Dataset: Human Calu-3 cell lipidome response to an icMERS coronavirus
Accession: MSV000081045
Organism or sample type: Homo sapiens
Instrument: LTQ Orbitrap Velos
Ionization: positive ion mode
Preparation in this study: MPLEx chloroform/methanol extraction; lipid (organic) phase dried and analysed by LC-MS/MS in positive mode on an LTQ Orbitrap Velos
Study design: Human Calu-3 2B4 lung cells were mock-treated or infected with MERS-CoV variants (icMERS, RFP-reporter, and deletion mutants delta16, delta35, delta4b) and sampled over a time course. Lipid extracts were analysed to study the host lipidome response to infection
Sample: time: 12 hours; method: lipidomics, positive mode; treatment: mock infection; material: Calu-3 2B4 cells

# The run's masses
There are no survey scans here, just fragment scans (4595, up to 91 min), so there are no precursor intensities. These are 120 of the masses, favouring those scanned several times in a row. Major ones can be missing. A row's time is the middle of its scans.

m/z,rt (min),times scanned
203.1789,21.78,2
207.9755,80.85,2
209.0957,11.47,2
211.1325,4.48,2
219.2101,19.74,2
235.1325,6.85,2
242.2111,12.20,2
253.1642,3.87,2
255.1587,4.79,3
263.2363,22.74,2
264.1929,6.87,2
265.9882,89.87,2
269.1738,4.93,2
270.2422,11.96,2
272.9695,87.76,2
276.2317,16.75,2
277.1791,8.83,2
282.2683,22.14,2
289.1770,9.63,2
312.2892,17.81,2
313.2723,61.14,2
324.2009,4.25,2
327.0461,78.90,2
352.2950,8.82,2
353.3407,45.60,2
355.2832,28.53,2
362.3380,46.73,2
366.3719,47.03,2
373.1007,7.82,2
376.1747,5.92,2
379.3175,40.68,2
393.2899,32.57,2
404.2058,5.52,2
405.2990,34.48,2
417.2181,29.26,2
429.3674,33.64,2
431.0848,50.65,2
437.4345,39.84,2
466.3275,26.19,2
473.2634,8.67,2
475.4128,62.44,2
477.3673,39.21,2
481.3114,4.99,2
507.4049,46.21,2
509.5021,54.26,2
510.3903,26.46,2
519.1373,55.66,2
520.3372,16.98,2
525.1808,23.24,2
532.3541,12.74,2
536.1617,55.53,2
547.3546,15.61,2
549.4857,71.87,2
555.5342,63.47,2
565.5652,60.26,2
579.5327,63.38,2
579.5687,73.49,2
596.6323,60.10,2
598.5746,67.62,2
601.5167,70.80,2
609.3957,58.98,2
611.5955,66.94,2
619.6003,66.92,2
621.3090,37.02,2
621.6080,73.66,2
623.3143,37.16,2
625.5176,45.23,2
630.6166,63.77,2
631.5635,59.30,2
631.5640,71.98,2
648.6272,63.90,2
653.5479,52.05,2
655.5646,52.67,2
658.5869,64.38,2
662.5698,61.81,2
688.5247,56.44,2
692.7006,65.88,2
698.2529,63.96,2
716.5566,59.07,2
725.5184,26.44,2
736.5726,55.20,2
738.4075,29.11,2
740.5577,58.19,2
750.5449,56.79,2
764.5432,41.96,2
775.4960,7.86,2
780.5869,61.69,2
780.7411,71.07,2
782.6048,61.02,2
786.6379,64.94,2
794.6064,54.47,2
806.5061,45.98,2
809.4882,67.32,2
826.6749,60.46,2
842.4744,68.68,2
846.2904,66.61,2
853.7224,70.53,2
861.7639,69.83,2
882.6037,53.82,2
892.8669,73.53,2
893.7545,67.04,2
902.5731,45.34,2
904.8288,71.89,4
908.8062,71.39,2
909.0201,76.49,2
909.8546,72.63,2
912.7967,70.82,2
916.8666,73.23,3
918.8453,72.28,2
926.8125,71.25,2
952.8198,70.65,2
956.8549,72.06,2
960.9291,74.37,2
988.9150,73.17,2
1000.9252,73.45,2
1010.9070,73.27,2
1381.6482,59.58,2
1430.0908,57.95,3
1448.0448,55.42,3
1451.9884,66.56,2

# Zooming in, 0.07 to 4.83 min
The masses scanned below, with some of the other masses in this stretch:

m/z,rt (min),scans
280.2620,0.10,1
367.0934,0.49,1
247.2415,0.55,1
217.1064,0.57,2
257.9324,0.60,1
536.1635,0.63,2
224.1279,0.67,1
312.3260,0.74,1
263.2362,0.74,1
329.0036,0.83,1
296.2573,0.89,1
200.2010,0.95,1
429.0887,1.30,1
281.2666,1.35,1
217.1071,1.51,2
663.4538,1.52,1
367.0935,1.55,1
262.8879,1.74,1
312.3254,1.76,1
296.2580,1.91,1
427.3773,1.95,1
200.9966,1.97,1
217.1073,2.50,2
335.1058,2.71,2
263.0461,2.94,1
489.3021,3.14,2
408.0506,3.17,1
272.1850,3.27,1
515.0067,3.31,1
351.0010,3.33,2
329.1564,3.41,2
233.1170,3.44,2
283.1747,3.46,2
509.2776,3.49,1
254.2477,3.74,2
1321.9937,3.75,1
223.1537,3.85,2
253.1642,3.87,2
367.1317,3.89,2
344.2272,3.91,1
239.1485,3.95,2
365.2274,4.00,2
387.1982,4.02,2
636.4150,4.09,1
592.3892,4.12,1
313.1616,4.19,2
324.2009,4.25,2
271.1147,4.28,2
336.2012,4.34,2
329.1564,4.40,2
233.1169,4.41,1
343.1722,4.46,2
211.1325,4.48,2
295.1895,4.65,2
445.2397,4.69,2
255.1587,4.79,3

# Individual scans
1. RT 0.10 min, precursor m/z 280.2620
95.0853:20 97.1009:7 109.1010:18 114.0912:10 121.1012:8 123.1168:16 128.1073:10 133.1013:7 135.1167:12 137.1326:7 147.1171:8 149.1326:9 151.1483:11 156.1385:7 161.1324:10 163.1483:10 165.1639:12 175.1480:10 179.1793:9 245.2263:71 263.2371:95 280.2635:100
Probably FA 18:2 amide, C18H33NO, as [M+H]+.
Peak assignments:
  95.0853 = C7H11+
  97.1009 = C7H13+
  109.1010 = C8H13+
  114.0912 = C6H12NO+
  121.1012 = C9H13+
  123.1168 = C9H15+
  128.1073 = C7H14NO+
  133.1013 = C10H13+
  135.1167 = C10H15+
  137.1326 = C10H17+
  147.1171 = C11H15+
  149.1326 = C11H17+
  151.1483 = C11H19+
  156.1385 = C9H18NO+
  163.1483 = C12H19+
  165.1639 = C12H21+
  179.1793 = C13H23+
  245.2263 = C18H29+
  263.2371 = C18H31O+
  280.2635 = C18H34NO+ precursor

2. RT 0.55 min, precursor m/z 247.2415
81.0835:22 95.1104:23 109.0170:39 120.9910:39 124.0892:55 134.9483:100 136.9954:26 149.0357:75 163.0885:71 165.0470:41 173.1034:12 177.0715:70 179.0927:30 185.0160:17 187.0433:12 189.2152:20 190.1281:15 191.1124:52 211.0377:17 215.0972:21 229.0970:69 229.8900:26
Composition C18H31+; not identified further. A better scan would help confirm this. Some main peaks are unassigned, so the spectrum may be mixed.

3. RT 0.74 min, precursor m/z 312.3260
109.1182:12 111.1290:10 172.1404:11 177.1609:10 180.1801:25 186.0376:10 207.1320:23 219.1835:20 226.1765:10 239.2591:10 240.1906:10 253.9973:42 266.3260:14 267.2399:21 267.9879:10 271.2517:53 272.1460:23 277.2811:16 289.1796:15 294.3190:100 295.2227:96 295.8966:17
No formula scored well. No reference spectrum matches.

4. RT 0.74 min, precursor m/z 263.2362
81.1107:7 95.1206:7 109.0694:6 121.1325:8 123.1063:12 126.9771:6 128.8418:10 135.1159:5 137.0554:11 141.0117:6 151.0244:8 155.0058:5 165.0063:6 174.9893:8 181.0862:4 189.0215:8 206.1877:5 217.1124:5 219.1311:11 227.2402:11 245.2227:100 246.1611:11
Tentative composition C18H31O+.

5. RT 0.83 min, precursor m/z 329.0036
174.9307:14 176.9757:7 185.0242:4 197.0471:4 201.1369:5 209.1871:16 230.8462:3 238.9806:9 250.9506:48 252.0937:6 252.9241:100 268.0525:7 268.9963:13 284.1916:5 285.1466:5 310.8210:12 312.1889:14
Likely inorganic or metal-containing ion. A better scan would help confirm this.

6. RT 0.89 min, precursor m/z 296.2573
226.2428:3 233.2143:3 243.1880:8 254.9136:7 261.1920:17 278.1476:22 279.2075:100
Tentative composition C18H34NO2+. A better scan would help confirm this. Some main peaks are unassigned, so the spectrum may be mixed.

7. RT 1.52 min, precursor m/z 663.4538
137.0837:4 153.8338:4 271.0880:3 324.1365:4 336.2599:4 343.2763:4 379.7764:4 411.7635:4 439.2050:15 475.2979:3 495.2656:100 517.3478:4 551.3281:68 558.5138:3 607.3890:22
Likely Tris(2,4-di-tert-butylphenyl)phosphate, CC(C)(C)c1ccc(OP(=O)(Oc2ccc(C(C)(C)C)cc2C(C)(C)C)Oc2ccc(C(C)(C)C)cc2C(C)(C)C)c(C(C)(C)C)c1 or a close isomer (C42H63O4P, [M+H]+).
Chance of each structure for C42H63O4P [M+H]+:
  Tris(2,4-di-tert-butylphenyl)phosphate, CC(C)(C)c1ccc(OP(=O)(Oc2ccc(C(C)(C)C)cc2C(C)(C)C)Oc2ccc(C(C)(C)C)cc2C(C)(C)C)c(C(C)(C)C)c1 (39%)
  tris(3,5-ditert-butylphenyl) phosphate, CC(C)(C)c1cc(OP(=O)(Oc2cc(C(C)(C)C)cc(C(C)(C)C)c2)Oc2cc(C(C)(C)C)cc(C(C)(C)C)c2)cc(C(C)(C)C)c1 (4%)
  none of these (57%)
Peak assignments:
  439.2050 = C26H32O4P+
  495.2656 = C30H40O4P+
  551.3281 = C34H48O4P+
  607.3890 = C38H56O4P+

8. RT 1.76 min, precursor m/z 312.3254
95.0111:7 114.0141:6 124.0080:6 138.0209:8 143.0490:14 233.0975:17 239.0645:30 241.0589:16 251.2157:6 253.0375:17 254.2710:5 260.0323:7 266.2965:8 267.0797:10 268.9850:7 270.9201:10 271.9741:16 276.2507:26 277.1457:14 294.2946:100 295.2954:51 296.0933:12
Composition C20H42NO+; not identified further. A better scan would help confirm this.

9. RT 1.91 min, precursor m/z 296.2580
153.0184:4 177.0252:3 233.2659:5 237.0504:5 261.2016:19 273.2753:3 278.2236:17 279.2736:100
Tentative composition C18H34NO2+. Some main peaks are unassigned, so the spectrum may be mixed.

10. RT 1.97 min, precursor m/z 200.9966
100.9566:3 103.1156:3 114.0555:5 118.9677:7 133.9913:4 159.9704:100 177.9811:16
Likely inorganic or metal-containing ion.

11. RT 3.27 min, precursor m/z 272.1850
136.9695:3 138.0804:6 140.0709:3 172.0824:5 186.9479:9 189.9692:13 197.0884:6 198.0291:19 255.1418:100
Tentative composition C14H26NO4+. Another ion of the same compound would help confirm this. Some main peaks are unassigned, so the spectrum may be mixed.

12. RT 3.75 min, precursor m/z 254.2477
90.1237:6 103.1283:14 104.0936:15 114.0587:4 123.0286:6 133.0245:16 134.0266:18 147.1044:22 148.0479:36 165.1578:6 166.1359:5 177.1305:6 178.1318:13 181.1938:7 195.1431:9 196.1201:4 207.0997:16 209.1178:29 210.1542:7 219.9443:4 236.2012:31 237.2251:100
Tentative composition C16H32NO+. A better scan would help confirm this. Some main peaks are unassigned, so the spectrum may be mixed.

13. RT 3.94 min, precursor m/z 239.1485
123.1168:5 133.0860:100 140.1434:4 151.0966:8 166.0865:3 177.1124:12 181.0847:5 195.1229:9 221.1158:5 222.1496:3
Likely pentaethylene glycol, OCCOCCOCCOCCOCCO (C10H22O6, [M+H]+). Class: Organooxygen compounds.
Chance of each structure for C10H22O6 [M+H]+:
  pentaethylene glycol, OCCOCCOCCOCCOCCO (76%)
  none of these (24%)
Peak assignments:
  123.1168 = C9H15+
  133.0860 = C6H13O3+ (*CCOCCOCCO)
  151.0966 = C6H15O4+ (*OCCOCCOCCO)
  177.1124 = C8H17O4+ (*CCOCCOCCOCCO)
  195.1229 = C8H19O5+

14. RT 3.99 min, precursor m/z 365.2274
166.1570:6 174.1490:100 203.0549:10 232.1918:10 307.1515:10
Small ions: 174.1490 C9H20NO2+. Tentative formulas, best first: C16H33N2O7+ 0.23. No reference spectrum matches.

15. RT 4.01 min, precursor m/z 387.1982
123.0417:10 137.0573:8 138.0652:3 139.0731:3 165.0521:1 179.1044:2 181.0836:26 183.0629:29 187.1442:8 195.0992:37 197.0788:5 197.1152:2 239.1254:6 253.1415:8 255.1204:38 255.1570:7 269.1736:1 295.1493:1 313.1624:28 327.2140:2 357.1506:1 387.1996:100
Likely formula C17H32O8 ([M+Na]+, ion C17H32NaO8+).
Peak assignments:
  123.0417 = C5H8NaO2+
  137.0573 = C6H10NaO2+
  139.0731 = C6H12NaO2+
  179.1044 = C9H16NaO2+
  181.0836 = C8H14NaO3+
  183.0629 = C7H12NaO4+
  195.0992 = C9H16NaO3+
  197.0788 = C8H14NaO4+
  197.1152 = C9H18NaO3+
  239.1254 = C11H20NaO4+
  253.1415 = C12H22NaO4+
  255.1204 = C11H20NaO5+
  255.1570 = C12H24NaO4+
  313.1624 = C14H26NaO6+
  387.1996 = C17H32NaO8+ precursor

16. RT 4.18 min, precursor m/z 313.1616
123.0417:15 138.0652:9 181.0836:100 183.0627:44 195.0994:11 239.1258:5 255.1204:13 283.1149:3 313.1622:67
Likely formula C14H26O6 ([M+Na]+, ion C14H26NaO6+).
Peak assignments:
  123.0417 = C5H8NaO2+
  181.0836 = C8H14NaO3+
  183.0627 = C7H12NaO4+
  195.0994 = C9H16NaO3+
  239.1258 = C11H20NaO4+
  255.1204 = C11H20NaO5+
  313.1622 = C14H26NaO6+ precursor

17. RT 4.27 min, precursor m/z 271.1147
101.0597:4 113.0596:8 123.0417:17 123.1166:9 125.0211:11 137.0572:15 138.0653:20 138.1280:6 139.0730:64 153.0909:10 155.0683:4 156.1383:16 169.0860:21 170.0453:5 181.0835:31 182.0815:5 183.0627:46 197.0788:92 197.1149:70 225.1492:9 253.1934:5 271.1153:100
Tentative composition C11H20NaO6+. This spectrum alone may not be enough to confirm it.
Peak assignments:
  101.0597 = C5H9O2+
  113.0596 = C6H9O2+
  123.0417 = C5H8NaO2+
  123.1166 = C9H15+
  125.0211 = C4H6NaO3+
  137.0572 = C6H10NaO2+
  139.0730 = C6H12NaO2+
  153.0909 = C9H13O2+
  169.0860 = C9H13O3+
  181.0835 = C8H14NaO3+
  183.0627 = C7H12NaO4+
  197.0788 = C8H14NaO4+
  197.1149 = C9H18NaO3+
  271.1153 = C11H20NaO6+ precursor

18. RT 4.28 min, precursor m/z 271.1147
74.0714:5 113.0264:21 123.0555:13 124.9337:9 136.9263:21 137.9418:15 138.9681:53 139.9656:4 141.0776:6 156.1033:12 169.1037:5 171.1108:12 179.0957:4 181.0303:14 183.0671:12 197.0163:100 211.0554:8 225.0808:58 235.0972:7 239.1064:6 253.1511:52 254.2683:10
Small ions: 74.0714 C2H8N3+. No formula scored well. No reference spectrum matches.

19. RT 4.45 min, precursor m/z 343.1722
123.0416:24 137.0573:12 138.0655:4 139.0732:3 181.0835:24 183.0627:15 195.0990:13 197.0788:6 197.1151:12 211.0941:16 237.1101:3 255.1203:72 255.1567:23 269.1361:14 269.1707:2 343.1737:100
Precursor loses C6H10O4 to 197.1151. Tentative formulas, best first: C15H28NaO7+ 0.11. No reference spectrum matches.

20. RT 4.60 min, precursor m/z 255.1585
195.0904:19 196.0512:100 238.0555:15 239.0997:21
Composition C14H23O4+; not identified further. A better scan would help confirm this. Some main peaks are unassigned, so the spectrum may be mixed.

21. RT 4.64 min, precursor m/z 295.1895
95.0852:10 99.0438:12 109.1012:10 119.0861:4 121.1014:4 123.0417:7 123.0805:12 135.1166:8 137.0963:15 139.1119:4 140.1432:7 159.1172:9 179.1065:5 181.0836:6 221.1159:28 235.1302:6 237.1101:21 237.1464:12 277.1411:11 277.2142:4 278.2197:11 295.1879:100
Tentative composition C17H27O4+. A better scan would help confirm this.

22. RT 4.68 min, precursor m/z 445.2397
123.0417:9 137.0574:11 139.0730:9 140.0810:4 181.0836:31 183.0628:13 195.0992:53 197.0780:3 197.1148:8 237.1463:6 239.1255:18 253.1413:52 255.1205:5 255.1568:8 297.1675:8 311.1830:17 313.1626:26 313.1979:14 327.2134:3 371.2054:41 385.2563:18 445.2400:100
Tentative composition C20H38NaO9+.
Peak assignments:
  123.0417 = C5H8NaO2+
  137.0574 = C6H10NaO2+
  139.0730 = C6H12NaO2+
  181.0836 = C8H14NaO3+
  183.0628 = C7H12NaO4+
  195.0992 = C9H16NaO3+
  197.0780 = C8H14NaO4+
  197.1148 = C9H18NaO3+
  237.1463 = C12H22NaO3+
  239.1255 = C11H20NaO4+
  253.1413 = C12H22NaO4+
  255.1205 = C11H20NaO5+
  255.1568 = C12H24NaO4+
  297.1675 = C14H26NaO5+
  311.1830 = C15H28NaO5+
  313.1626 = C14H26NaO6+
  313.1979 = C15H30NaO5+
  327.2134 = C16H32NaO5+
  445.2400 = C20H38NaO9+ precursor

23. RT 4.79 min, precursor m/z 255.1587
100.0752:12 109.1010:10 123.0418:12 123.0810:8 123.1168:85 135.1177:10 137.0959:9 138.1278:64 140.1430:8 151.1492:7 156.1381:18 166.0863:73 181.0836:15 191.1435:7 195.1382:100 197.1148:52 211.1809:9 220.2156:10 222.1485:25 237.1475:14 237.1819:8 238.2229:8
Composition C14H23O4+; not identified further. A better scan would help confirm this.

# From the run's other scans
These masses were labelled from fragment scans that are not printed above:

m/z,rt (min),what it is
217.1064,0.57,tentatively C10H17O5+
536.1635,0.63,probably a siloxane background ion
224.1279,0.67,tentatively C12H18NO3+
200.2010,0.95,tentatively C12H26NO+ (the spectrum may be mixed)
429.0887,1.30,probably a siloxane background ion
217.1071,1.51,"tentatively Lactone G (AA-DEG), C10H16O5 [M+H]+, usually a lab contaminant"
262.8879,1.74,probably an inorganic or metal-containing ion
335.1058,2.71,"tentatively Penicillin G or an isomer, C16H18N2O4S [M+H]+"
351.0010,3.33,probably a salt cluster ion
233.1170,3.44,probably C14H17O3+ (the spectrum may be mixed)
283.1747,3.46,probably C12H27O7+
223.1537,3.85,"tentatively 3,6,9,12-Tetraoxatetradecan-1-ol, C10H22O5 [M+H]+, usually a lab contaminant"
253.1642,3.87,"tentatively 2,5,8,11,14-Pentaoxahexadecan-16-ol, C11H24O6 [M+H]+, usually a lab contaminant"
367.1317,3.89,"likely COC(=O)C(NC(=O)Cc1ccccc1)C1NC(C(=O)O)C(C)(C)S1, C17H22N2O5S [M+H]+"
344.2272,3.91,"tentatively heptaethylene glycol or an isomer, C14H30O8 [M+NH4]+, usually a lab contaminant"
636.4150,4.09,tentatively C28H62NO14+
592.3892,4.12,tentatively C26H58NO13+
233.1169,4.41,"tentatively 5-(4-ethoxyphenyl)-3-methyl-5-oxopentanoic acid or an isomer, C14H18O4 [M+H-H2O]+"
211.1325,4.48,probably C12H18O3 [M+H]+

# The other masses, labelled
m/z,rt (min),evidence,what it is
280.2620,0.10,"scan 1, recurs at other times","likely FA 18:2 amide, C18H33NO [M+H]+ (perhaps background, or a peak's tail)"
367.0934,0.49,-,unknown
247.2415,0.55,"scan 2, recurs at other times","probably C18H31+ (the spectrum may be mixed) (perhaps background, or a peak's tail)"
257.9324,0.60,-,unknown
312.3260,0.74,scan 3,unknown
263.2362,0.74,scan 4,tentatively C18H31O+
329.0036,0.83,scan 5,probably an inorganic or metal-containing ion
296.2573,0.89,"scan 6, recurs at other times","tentatively C18H34NO2+ (the spectrum may be mixed) (perhaps background, or a peak's tail)"
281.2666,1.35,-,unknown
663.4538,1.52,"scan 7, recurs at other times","likely Tris(2,4-di-tert-butylphenyl)phosphate or an isomer, C42H63O4P [M+H]+, usually a lab contaminant (perhaps background, or a peak's tail)"
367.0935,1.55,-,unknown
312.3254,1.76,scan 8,probably C20H42NO+
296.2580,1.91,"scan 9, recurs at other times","tentatively C18H34NO2+ (the spectrum may be mixed) (perhaps background, or a peak's tail)"
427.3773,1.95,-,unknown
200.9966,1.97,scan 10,probably an inorganic or metal-containing ion
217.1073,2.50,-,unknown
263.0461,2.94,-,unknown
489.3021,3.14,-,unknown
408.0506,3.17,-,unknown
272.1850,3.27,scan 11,tentatively C14H26NO4+ (the spectrum may be mixed)
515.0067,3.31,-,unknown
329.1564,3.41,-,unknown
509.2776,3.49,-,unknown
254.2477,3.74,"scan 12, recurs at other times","tentatively C16H32NO+ (the spectrum may be mixed) (perhaps background, or a peak's tail)"
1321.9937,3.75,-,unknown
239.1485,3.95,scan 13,"likely pentaethylene glycol, C10H22O6 [M+H]+, usually a lab contaminant"
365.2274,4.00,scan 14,unknown
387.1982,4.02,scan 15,probably C17H32O8 [M+Na]+
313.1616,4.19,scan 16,probably C14H26O6 [M+Na]+
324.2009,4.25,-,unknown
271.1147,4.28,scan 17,tentatively C11H20NaO6+
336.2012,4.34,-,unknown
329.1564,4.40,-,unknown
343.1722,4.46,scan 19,unknown
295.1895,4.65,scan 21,tentatively C17H27O4+
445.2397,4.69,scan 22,tentatively C20H38NaO9+
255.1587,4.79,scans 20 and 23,probably C14H23O4+ (the spectrum may be mixed)